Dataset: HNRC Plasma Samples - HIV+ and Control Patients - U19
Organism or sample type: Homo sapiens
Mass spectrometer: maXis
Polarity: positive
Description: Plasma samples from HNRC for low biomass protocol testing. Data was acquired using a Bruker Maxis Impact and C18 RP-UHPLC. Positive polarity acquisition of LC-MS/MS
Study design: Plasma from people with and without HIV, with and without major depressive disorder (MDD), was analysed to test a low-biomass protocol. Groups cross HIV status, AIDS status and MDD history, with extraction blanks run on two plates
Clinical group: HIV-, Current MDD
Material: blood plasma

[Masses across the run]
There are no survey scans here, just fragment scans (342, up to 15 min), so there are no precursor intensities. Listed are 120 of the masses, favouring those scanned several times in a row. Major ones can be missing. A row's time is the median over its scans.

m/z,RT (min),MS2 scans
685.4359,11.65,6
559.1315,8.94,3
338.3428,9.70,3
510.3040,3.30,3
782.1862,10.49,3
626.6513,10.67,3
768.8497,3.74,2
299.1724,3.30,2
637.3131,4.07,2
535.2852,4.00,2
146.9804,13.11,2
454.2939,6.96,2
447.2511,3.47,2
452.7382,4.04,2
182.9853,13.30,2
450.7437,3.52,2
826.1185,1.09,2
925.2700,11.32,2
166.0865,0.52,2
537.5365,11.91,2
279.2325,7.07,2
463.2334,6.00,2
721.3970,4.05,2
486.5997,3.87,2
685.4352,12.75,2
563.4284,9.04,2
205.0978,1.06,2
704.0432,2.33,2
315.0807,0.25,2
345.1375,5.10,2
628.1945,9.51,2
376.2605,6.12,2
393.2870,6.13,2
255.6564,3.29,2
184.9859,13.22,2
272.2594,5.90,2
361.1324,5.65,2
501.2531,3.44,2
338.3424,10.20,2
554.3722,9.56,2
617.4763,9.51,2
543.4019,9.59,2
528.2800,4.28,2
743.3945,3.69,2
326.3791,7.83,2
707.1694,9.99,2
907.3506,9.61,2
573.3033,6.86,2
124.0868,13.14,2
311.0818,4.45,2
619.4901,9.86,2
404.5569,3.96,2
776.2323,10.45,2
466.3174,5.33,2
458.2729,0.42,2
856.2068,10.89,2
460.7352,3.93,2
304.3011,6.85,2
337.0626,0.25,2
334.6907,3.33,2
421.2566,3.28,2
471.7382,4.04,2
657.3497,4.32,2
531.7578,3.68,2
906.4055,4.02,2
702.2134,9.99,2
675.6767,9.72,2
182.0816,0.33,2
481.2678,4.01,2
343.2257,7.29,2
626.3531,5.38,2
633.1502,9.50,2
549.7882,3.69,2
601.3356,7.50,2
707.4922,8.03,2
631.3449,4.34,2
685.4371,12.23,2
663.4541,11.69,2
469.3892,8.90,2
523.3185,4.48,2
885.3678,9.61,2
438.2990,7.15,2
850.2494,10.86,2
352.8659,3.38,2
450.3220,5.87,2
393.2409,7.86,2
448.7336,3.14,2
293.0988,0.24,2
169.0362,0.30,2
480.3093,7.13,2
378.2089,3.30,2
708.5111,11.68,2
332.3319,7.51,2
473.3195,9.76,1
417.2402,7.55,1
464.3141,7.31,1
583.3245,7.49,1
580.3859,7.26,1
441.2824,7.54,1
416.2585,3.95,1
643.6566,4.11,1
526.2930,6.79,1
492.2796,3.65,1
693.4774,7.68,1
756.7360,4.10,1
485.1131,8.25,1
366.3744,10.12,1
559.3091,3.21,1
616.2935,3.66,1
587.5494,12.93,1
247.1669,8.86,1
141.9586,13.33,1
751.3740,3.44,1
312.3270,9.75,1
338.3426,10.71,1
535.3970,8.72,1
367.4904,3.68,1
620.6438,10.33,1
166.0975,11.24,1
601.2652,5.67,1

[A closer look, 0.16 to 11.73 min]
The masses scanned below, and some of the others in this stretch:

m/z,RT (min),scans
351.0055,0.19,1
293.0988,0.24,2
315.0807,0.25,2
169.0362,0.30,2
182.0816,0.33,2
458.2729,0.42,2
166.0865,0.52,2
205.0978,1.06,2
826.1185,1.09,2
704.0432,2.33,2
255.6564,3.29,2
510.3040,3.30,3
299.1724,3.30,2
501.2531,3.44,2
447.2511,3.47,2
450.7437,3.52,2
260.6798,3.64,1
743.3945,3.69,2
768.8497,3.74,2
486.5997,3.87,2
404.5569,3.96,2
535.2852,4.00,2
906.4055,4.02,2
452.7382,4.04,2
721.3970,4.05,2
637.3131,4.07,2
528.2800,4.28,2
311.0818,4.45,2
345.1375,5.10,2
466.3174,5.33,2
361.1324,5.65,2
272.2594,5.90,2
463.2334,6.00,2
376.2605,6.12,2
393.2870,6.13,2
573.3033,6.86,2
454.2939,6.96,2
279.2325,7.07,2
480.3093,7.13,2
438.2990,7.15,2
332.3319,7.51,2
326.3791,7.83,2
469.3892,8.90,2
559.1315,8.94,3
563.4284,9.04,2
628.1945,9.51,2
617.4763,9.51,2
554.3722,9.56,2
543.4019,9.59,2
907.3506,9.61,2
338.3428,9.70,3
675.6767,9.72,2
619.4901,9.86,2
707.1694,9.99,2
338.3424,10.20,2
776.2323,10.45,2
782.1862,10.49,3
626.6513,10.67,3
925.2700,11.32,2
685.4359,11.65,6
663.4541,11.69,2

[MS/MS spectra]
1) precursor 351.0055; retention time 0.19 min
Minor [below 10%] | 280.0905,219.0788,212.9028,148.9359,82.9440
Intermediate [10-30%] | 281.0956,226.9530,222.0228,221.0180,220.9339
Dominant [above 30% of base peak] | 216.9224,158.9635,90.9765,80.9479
Likely inorganic or metal-containing ion. Estimated probability 0.80.

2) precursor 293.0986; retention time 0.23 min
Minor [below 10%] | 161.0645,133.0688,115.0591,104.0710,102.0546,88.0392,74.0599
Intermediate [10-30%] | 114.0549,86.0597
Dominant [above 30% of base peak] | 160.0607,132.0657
Neutral formula C10H16N2O8 ([M+H]+); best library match EDTA, SMILES O=C(O)CN(CCN(CC(=O)O)CC(=O)O)CC(=O)O. Belongs to Carboxylic acids and derivatives.
Assigned peaks:
- 74.0599 C3H8NO+
- 86.0597 C4H8NO+
- 88.0392 C3H6NO2+
- 102.0546 C4H8NO2+
- 104.0710 C4H10NO2+
- 114.0549 C5H8NO2+
- 132.0657 C5H10NO3+
- 160.0607 C6H10NO4+

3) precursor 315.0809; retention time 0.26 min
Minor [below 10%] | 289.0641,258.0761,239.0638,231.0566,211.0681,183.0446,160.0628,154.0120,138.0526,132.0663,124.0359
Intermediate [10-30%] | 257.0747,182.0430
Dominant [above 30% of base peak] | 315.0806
Elutes with scan 2, and the two masses fit one molecule, C10H16N2O8, as [M+H]+ there and [M+Na]+ here. C10H16N2O8, [M+Na]+: EDTA or an isomer (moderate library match). C(=O)(O)CN(CCN(CC(=O)O)CC(=O)O)CC(=O)O. Class: Carboxylic acids and derivatives.
Assigned peaks:
- 138.0526 C5H9NNaO2+
- 182.0430 C6H9NNaO4+
- 239.0638 C8H12N2NaO5+ (C2H4O3 lost)
- 257.0747 C8H14N2NaO6+ (C2H2O2 lost)
- 315.0806 precursor

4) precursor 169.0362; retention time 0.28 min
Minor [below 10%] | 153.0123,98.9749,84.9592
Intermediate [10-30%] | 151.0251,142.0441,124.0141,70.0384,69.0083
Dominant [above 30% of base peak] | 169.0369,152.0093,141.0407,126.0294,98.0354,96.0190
C5H4N4O3, seen as [M+H]+. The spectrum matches Uric acid, O=c1[nH]c(=O)c2[nH]c(=O)[nH]c2[nH]1 (MSI level 2). (Organoheterocyclic compounds / Imidazopyrimidines).
Assigned peaks:
- 69.0083 C2HN2O+
- 96.0190 C3H2N3O+ (C2H3NO2 lost)
- 98.0354 C3H4N3O+ (C2HNO2 lost)
- 124.0141 C4H2N3O2+ (CH3NO lost)
- 126.0294 C4H4N3O2+ (HNCO lost)
- 141.0407 C4H5N4O2+ (CO lost)
- 151.0251 C5H3N4O2+ (H2O lost)
- 169.0369 precursor

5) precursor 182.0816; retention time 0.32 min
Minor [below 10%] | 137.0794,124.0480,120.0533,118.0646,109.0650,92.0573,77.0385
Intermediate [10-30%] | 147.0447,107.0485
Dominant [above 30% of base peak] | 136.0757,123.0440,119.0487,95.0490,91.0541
Tyrosine, C9H11NO3, [M+H]+, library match (level 2). SMILES NC(Cc1ccc(O)cc1)C(=O)O. Belongs to Organic acids and derivatives / Carboxylic acids and derivatives.
Assigned peaks:
- 77.0385 C6H5+ phenyl
- 91.0541 C7H7+ benzyl/tropylium
- 95.0490 C6H7O+ (C3H5NO2 lost)
- 107.0485 C7H7O+ hydroxybenzyl
- 109.0650 C7H9O+ (C2H3NO2 lost)
- 118.0646 C8H8N+ (CH2O2 + H2O lost)
- 119.0487 C8H7O+ (CH5NO2 lost)
- 123.0440 C7H7O2+ (C2H5NO lost)
- 136.0757 C8H10NO+ tyrosine immonium
- 147.0447 C9H7O2+ (H2O + NH3 lost)

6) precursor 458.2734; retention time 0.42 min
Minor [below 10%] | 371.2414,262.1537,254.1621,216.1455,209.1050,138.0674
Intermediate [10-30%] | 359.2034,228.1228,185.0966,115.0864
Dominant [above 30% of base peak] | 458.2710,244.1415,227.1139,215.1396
C19H36N7O6+; most likely C19H35N7O6 as [M+H]+. No structure assigned. Estimated probability 0.97. Likely class: Polypeptides.
Chance of each structure for C19H35N7O6 [M+H]+:
- CC(C)C(NC(=O)C1CCCN1C(=O)C(CCCNC(=N)N)NC(=O)C(N)CO)C(=O)O (in silico), p=20%
- something else, p=80%
Assigned peaks:
- 115.0864 C5H11N2O+
- 185.0966 C13H13O+
- 215.1396 C10H19N2O3+
- 227.1139 C9H15N4O3+
- 228.1228 C11H18NO4+
- 359.2034 C14H27N6O5+ (C5H9NO lost)
- 458.2710 precursor

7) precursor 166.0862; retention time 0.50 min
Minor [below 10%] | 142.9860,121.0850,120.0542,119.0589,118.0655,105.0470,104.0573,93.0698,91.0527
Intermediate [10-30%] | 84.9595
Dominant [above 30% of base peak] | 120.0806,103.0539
Phenylalanine, NC(Cc1ccccc1)C(=O)O; C9H11NO2, [M+H]+. No standard was run. Estimated probability 0.92. Likely class: Carboxylic acids and derivatives.
Chance of each structure for C9H11NO2 [M+H]+:
- Phenylalanine, NC(Cc1ccccc1)C(=O)O, p=92%
- something else, p=8%
Assigned peaks:
- 93.0698 C7H9+ (C2H3NO2 lost)
- 103.0539 C8H7+ (CH5NO2 lost)
- 118.0655 C8H8N+ (CH4O2 lost)
- 120.0806 C8H10N+ phenylalanine immonium

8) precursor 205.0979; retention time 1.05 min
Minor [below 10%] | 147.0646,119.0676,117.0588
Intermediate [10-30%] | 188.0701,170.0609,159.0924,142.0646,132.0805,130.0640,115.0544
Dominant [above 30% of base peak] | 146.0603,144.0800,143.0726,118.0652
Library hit: Tryptophan; C11H12N2O2; [M+H]+; NC(Cc1c[nH]c2ccccc12)C(=O)O. Belongs to Organoheterocyclic compounds / Indoles and derivatives.
Assigned peaks:
- 115.0544 C9H7+ (C2H6N2O2 lost)
- 118.0652 C8H8N+ (C3H5NO2 lost)
- 132.0805 C9H10N+ (C2H3NO2 lost)
- 142.0646 C10H8N+ (CH5NO2 lost)
- 143.0726 C10H9N+•
- 144.0800 C10H10N+ (CH3NO2 lost)
- 146.0603 C9H8NO+ (C2H5NO lost)
- 159.0924 C10H11N2+ tryptophan immonium
- 170.0609 C11H8NO+ (H2O + NH3 lost)
- 188.0701 C11H10NO2+ (NH3 lost)

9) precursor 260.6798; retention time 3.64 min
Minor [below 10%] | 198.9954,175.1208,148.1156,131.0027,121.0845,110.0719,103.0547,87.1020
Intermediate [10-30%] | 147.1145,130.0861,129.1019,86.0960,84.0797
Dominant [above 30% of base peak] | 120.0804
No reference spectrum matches. No confident formula.

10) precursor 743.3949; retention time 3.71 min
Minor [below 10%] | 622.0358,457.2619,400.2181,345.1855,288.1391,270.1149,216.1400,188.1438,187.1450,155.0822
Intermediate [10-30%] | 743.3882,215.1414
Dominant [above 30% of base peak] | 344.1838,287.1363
C32H55N8O12+; most likely C32H54N8O12 as [M+H]+. No structure assigned. Estimated probability 0.95. Likely class: Carboxylic acids and derivatives.
Assigned peaks:
- 155.0822 C7H11N2O2+
- 188.1438 C13H18N+
- 215.1414 C13H17N3+•
- 743.3882 precursor

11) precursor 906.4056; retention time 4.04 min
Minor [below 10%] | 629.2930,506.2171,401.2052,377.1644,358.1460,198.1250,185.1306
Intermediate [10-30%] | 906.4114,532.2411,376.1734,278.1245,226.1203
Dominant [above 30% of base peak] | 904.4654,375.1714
C37H64N9O13S2+; most likely C37H63N9O13S2 as [M+H]+. No structure assigned. Estimated probability 0.92.
Chance of each structure for C37H63N9O13S2 [M+H]+:
- CSCCC(NC(=O)C(CCC(N)=O)NC(=O)C1CCCN1C(=O)C(CCSC)NC(=O)C(CC(=O)O)NC(=O)C(NC(=O)C(CC(C)C)NC(=O)C(C)N)C(C)O)C(=O)O, p=21%
- something else, p=79%

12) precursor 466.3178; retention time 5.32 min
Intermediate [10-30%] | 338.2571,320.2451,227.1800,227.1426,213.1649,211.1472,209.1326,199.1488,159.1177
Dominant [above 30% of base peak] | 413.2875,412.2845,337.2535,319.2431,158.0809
Formula C26H43NO6, ion [M+H]+. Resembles glycocholic acid (CC(CCC(=O)NCC(=O)O)C1CCC2C3C(O)CC4CC(O)CCC4(C)C3CC(O)C12C) but not peak for peak; possibly an isomer. Ambiguous: glycohyocholic acid (CC(CCC(=O)NCC(=O)O)C1CCC2C3C(O)C(O)C4CC(O)CCC4(C)C3CCC12C) fits too. Class: Lipids and lipid-like molecules > Steroids and steroid derivatives.
Assigned peaks:
- 158.0809 C7H12NO3+
- 199.1488 C15H19+
- 209.1326 C16H17+
- 211.1472 C16H19+
- 227.1426 C16H19O+
- 227.1800 C17H23+
- 319.2431 C24H31+
- 337.2535 C24H33O+
- 412.2845 C26H38NO3+ (3 H2O lost)

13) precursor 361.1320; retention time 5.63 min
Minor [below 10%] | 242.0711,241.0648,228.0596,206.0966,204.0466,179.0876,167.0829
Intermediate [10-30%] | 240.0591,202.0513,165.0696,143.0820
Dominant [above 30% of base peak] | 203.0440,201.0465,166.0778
C19H22ClN2O3+; most likely C19H21ClN2O3 as [M+H]+. No structure assigned. Estimated probability 0.90.
Chance of each structure for C19H21ClN2O3 [M+H]+:
- O=C(O)C[N+]1([O-])CCN(C(c2ccccc2)c2ccc(Cl)cc2)CC1 (in silico), p=22%
- something else, p=78%
Assigned peaks:
- 143.0820 C6H11N2O2+
- 165.0696 C13H9+
- 166.0778 C13H10+•
- 201.0465 C13H10Cl+
- 203.0440 C10H7N2O3+

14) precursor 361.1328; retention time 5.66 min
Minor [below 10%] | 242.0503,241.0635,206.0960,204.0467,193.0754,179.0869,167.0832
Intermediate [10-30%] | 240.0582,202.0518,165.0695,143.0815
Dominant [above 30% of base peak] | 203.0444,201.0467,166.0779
C19H22ClN2O3+; most likely C19H21ClN2O3 as [M+H]+. No structure assigned. Estimated probability 0.90.
Chance of each structure for C19H21ClN2O3 [M+H]+:
- O=C(O)C[N+]1([O-])CCN(C(c2ccccc2)c2ccc(Cl)cc2)CC1 (in silico), p=22%
- something else, p=78%
Assigned peaks:
- 143.0815 C6H11N2O2+
- 165.0695 C13H9+
- 166.0779 C13H10+•
- 193.0754 C13H9N2+
- 201.0467 C13H10Cl+
- 203.0444 C10H7N2O3+
- 240.0582 C15H11ClN+

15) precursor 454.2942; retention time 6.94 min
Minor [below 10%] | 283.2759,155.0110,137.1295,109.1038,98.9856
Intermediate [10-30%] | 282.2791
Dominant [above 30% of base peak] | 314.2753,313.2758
LPE 16:0, C21H44NO7P, [M+H]+; lysophosphatidylethanolamine by its class-specific fragments.
Assigned peaks:
- 155.0110 C3H8O5P+
- 282.2791 C18H36NO+

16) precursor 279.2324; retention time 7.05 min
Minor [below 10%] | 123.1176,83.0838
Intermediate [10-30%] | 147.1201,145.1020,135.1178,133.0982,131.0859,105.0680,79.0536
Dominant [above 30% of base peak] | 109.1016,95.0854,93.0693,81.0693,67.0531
Ion formula C18H31O2+; adduct and structure open. Estimated probability 1.00. Likely class: Fatty Acyls.
Assigned peaks:
- 79.0536 C6H7+
- 81.0693 C6H9+
- 93.0693 C7H9+
- 95.0854 C7H11+
- 109.1016 C8H13+
- 123.1176 C9H15+
- 131.0859 C10H11+
- 145.1020 C11H13+

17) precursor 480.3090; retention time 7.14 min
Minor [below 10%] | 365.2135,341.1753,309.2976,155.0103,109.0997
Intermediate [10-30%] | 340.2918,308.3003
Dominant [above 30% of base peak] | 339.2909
LPE 18:1, C23H46NO7P, [M+H]+; lysophosphatidylethanolamine by its class-specific fragments.
Assigned peaks:
- 155.0103 C3H8O5P+
- 339.2909 C21H39O3+

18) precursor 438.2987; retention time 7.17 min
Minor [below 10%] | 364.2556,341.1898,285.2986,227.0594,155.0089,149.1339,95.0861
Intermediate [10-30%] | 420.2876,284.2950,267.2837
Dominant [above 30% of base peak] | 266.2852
C21H45NO6P+; most likely C21H44NO6P as [M+H]+. No structure assigned. Estimated probability 0.97. Likely class: Glycerophospholipids.
Assigned peaks:
- 95.0861 C7H11+
- 266.2852 C18H36N+
- 284.2950 C18H38NO+
- 420.2876 C21H43NO5P+ (H2O lost)

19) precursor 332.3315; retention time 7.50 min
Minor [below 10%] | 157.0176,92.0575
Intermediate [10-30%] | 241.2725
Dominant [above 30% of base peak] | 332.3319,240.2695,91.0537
[M]+ of C23H42N: Benzyl-dimethyl-tetradecylammonium, CCCCCCCCCCCCCC[N+](C)(C)Cc1ccccc1, or an isomer much like it. Estimated probability 0.97. Likely class: Benzene and substituted derivatives.
Assigned peaks:
- 91.0537 C7H7+
- 240.2695 C16H34N+ (C7H8 lost)
- 332.3319 precursor

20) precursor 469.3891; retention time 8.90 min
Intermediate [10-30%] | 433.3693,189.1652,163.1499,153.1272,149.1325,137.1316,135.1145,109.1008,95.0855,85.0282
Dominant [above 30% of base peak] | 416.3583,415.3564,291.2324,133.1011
Best ion formula, uncertain: C28H53O5+. A better scan would help confirm this. Estimated probability 0.69.
Assigned peaks:
- 85.0282 C4H5O2+
- 95.0855 C7H11+
- 109.1008 C8H13+
- 133.1011 C10H13+
- 137.1316 C10H17+
- 149.1325 C11H17+
- 153.1272 C10H17O+
- 415.3564 C28H47O2+ (3 H2O lost)
- 433.3693 C28H49O3+ (2 H2O lost)

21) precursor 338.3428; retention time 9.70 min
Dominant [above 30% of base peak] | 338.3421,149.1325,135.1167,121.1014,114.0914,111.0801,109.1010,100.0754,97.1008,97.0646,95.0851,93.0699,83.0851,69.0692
Ion formula C22H44NO+; adduct and structure open. Estimated probability 1.00. Likely class: Fatty Acyls.
Assigned peaks:
- 69.0692 C5H9+
- 83.0851 C6H11+
- 93.0699 C7H9+
- 95.0851 C7H11+
- 97.0646 C6H9O+
- 97.1008 C7H13+
- 100.0754 C5H10NO+
- 109.1010 C8H13+
- 111.0801 C7H11O+
- 114.0914 C6H12NO+
- 121.1014 C9H13+
- 135.1167 C10H15+
- 149.1325 C11H17+
- 338.3421 precursor

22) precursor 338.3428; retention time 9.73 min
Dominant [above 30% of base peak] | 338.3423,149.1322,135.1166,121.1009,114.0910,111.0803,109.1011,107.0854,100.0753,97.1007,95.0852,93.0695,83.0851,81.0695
Ion formula C22H44NO+; adduct and structure open. Estimated probability 1.00. Likely class: Fatty Acyls.
Assigned peaks:
- 81.0695 C6H9+
- 83.0851 C6H11+
- 93.0695 C7H9+
- 95.0852 C7H11+
- 97.1007 C7H13+
- 100.0753 C5H10NO+
- 107.0854 C8H11+
- 109.1011 C8H13+
- 111.0803 C7H11O+
- 114.0910 C6H12NO+
- 121.1009 C9H13+
- 135.1166 C10H15+
- 149.1322 C11H17+
- 338.3423 precursor

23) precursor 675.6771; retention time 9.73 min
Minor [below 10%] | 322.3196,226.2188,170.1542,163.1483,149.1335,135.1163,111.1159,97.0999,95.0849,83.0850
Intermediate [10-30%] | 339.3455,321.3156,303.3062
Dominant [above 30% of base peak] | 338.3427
Ion formula C44H87N2O2+; adduct and structure open. Estimated probability 0.99. Likely class: Fatty Acyls.
Assigned peaks:
- 83.0850 C6H11+
- 95.0849 C7H11+
- 111.1159 C8H15+
- 135.1163 C10H15+
- 163.1483 C12H19+
- 170.1542 C10H20NO+
- 321.3156 C22H41O+
- 338.3427 C22H44NO+

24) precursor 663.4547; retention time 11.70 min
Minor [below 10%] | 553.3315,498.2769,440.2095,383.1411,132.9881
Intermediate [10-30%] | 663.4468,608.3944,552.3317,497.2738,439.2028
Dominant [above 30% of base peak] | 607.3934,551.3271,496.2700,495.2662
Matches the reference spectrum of Tris(2,4-di-tert-butylphenyl)phosphate. Formula C42H63O4P, ion [M+H]+, structure CC(C)(C)c1ccc(OP(=O)(Oc2ccc(C(C)(C)C)cc2C(C)(C)C)Oc2ccc(C(C)(C)C)cc2C(C)(C)C)c(C(C)(C)C)c1. Compound class: Organic phosphoric acids and derivatives.
Assigned peaks:
- 383.1411 C22H24O4P+
- 439.2028 C26H32O4P+
- 495.2662 C30H40O4P+
- 551.3271 C34H48O4P+
- 607.3934 C38H56O4P+ (C4H8 lost)
- 663.4468 precursor

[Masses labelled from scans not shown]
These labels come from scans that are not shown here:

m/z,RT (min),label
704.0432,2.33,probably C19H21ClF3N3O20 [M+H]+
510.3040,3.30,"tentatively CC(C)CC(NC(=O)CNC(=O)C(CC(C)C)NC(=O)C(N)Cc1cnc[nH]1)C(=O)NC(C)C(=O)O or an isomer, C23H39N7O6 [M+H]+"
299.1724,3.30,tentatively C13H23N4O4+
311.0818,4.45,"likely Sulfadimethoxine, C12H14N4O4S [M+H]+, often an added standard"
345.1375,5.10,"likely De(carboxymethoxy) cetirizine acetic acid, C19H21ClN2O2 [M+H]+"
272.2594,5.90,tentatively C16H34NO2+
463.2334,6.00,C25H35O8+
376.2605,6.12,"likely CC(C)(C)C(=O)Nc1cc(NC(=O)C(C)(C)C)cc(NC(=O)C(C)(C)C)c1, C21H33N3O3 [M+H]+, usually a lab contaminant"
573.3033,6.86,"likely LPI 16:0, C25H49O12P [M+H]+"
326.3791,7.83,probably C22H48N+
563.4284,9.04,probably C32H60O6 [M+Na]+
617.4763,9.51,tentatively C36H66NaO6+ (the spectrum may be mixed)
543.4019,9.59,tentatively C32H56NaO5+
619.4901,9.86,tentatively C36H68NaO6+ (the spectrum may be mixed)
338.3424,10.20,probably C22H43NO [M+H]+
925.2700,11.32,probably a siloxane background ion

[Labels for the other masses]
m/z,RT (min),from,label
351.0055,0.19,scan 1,probably an inorganic or metal-containing ion
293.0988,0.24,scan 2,"putatively EDTA, C10H16N2O8 [M+H]+, usually a lab contaminant"
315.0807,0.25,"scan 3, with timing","probably [M+Na]+ of the molecule that gives 293.0988 (putatively EDTA), usually a lab contaminant"
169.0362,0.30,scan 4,"putatively Uric acid, C5H4N4O3 [M+H]+"
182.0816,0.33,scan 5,"putatively Tyrosine, C9H11NO3 [M+H]+"
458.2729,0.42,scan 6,probably C19H35N7O6 [M+H]+
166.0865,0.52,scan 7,"Phenylalanine, C9H11NO2 [M+H]+"
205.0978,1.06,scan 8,"putatively Tryptophan, C11H12N2O2 [M+H]+"
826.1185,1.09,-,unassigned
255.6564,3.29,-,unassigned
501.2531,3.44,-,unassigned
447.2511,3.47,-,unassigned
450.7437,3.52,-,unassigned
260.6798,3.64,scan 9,unassigned
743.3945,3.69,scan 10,probably C32H54N8O12 [M+H]+
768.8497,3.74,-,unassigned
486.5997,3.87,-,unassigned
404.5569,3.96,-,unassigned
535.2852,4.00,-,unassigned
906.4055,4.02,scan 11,probably C37H63N9O13S2 [M+H]+
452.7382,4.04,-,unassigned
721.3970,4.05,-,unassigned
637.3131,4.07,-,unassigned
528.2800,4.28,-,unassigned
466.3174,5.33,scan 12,"tentatively glycocholic acid or an isomer, C26H43NO6 [M+H]+"
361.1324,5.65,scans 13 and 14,probably C19H21ClN2O3 [M+H]+
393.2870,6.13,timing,"probably [M+NH4]+ of the molecule that gives 376.2605 (C21H33N3O3), usually a lab contaminant"
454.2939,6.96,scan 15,"LPE 16:0, C21H44NO7P [M+H]+"
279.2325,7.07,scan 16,C18H31O2+
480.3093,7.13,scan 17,"LPE 18:1, C23H46NO7P [M+H]+"
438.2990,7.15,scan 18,probably C21H44NO6P [M+H]+
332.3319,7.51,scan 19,"Benzyl-dimethyl-tetradecylammonium or an isomer, C23H42N [M]+, usually a lab contaminant"
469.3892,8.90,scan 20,tentatively C28H53O5+
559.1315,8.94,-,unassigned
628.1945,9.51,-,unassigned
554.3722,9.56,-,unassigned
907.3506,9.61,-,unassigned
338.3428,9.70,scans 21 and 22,C22H44NO+
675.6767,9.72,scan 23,C44H87N2O2+
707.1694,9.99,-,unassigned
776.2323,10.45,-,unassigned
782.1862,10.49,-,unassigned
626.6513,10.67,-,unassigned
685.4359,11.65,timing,"probably [M+Na]+ of the molecule that gives 663.4541 (putatively Tris(2,4-di-tert-butylphenyl)phosphate), usually a lab contaminant"
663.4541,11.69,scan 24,"putatively Tris(2,4-di-tert-butylphenyl)phosphate, C42H63O4P [M+H]+, usually a lab contaminant"

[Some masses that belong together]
- At 0.24 min, 2 masses probably come from one molecule, putatively EDTA (C10H16N2O8), usually a lab contaminant: 293.0988 [M+H]+ and 315.0807 [M+Na]+.
- At 6.12 min, 2 masses probably come from one molecule, likely CC(C)(C)C(=O)Nc1cc(NC(=O)C(C)(C)C)cc(NC(=O)C(C)(C)C)c1 (C21H33N3O3), usually a lab contaminant: 376.2605 [M+H]+ and 393.2870 [M+NH4]+.
- At 11.69 min, 2 masses probably come from one molecule, putatively Tris(2,4-di-tert-butylphenyl)phosphate (C42H63O4P), usually a lab contaminant: 663.4541 [M+H]+ and 685.4359 [M+Na]+.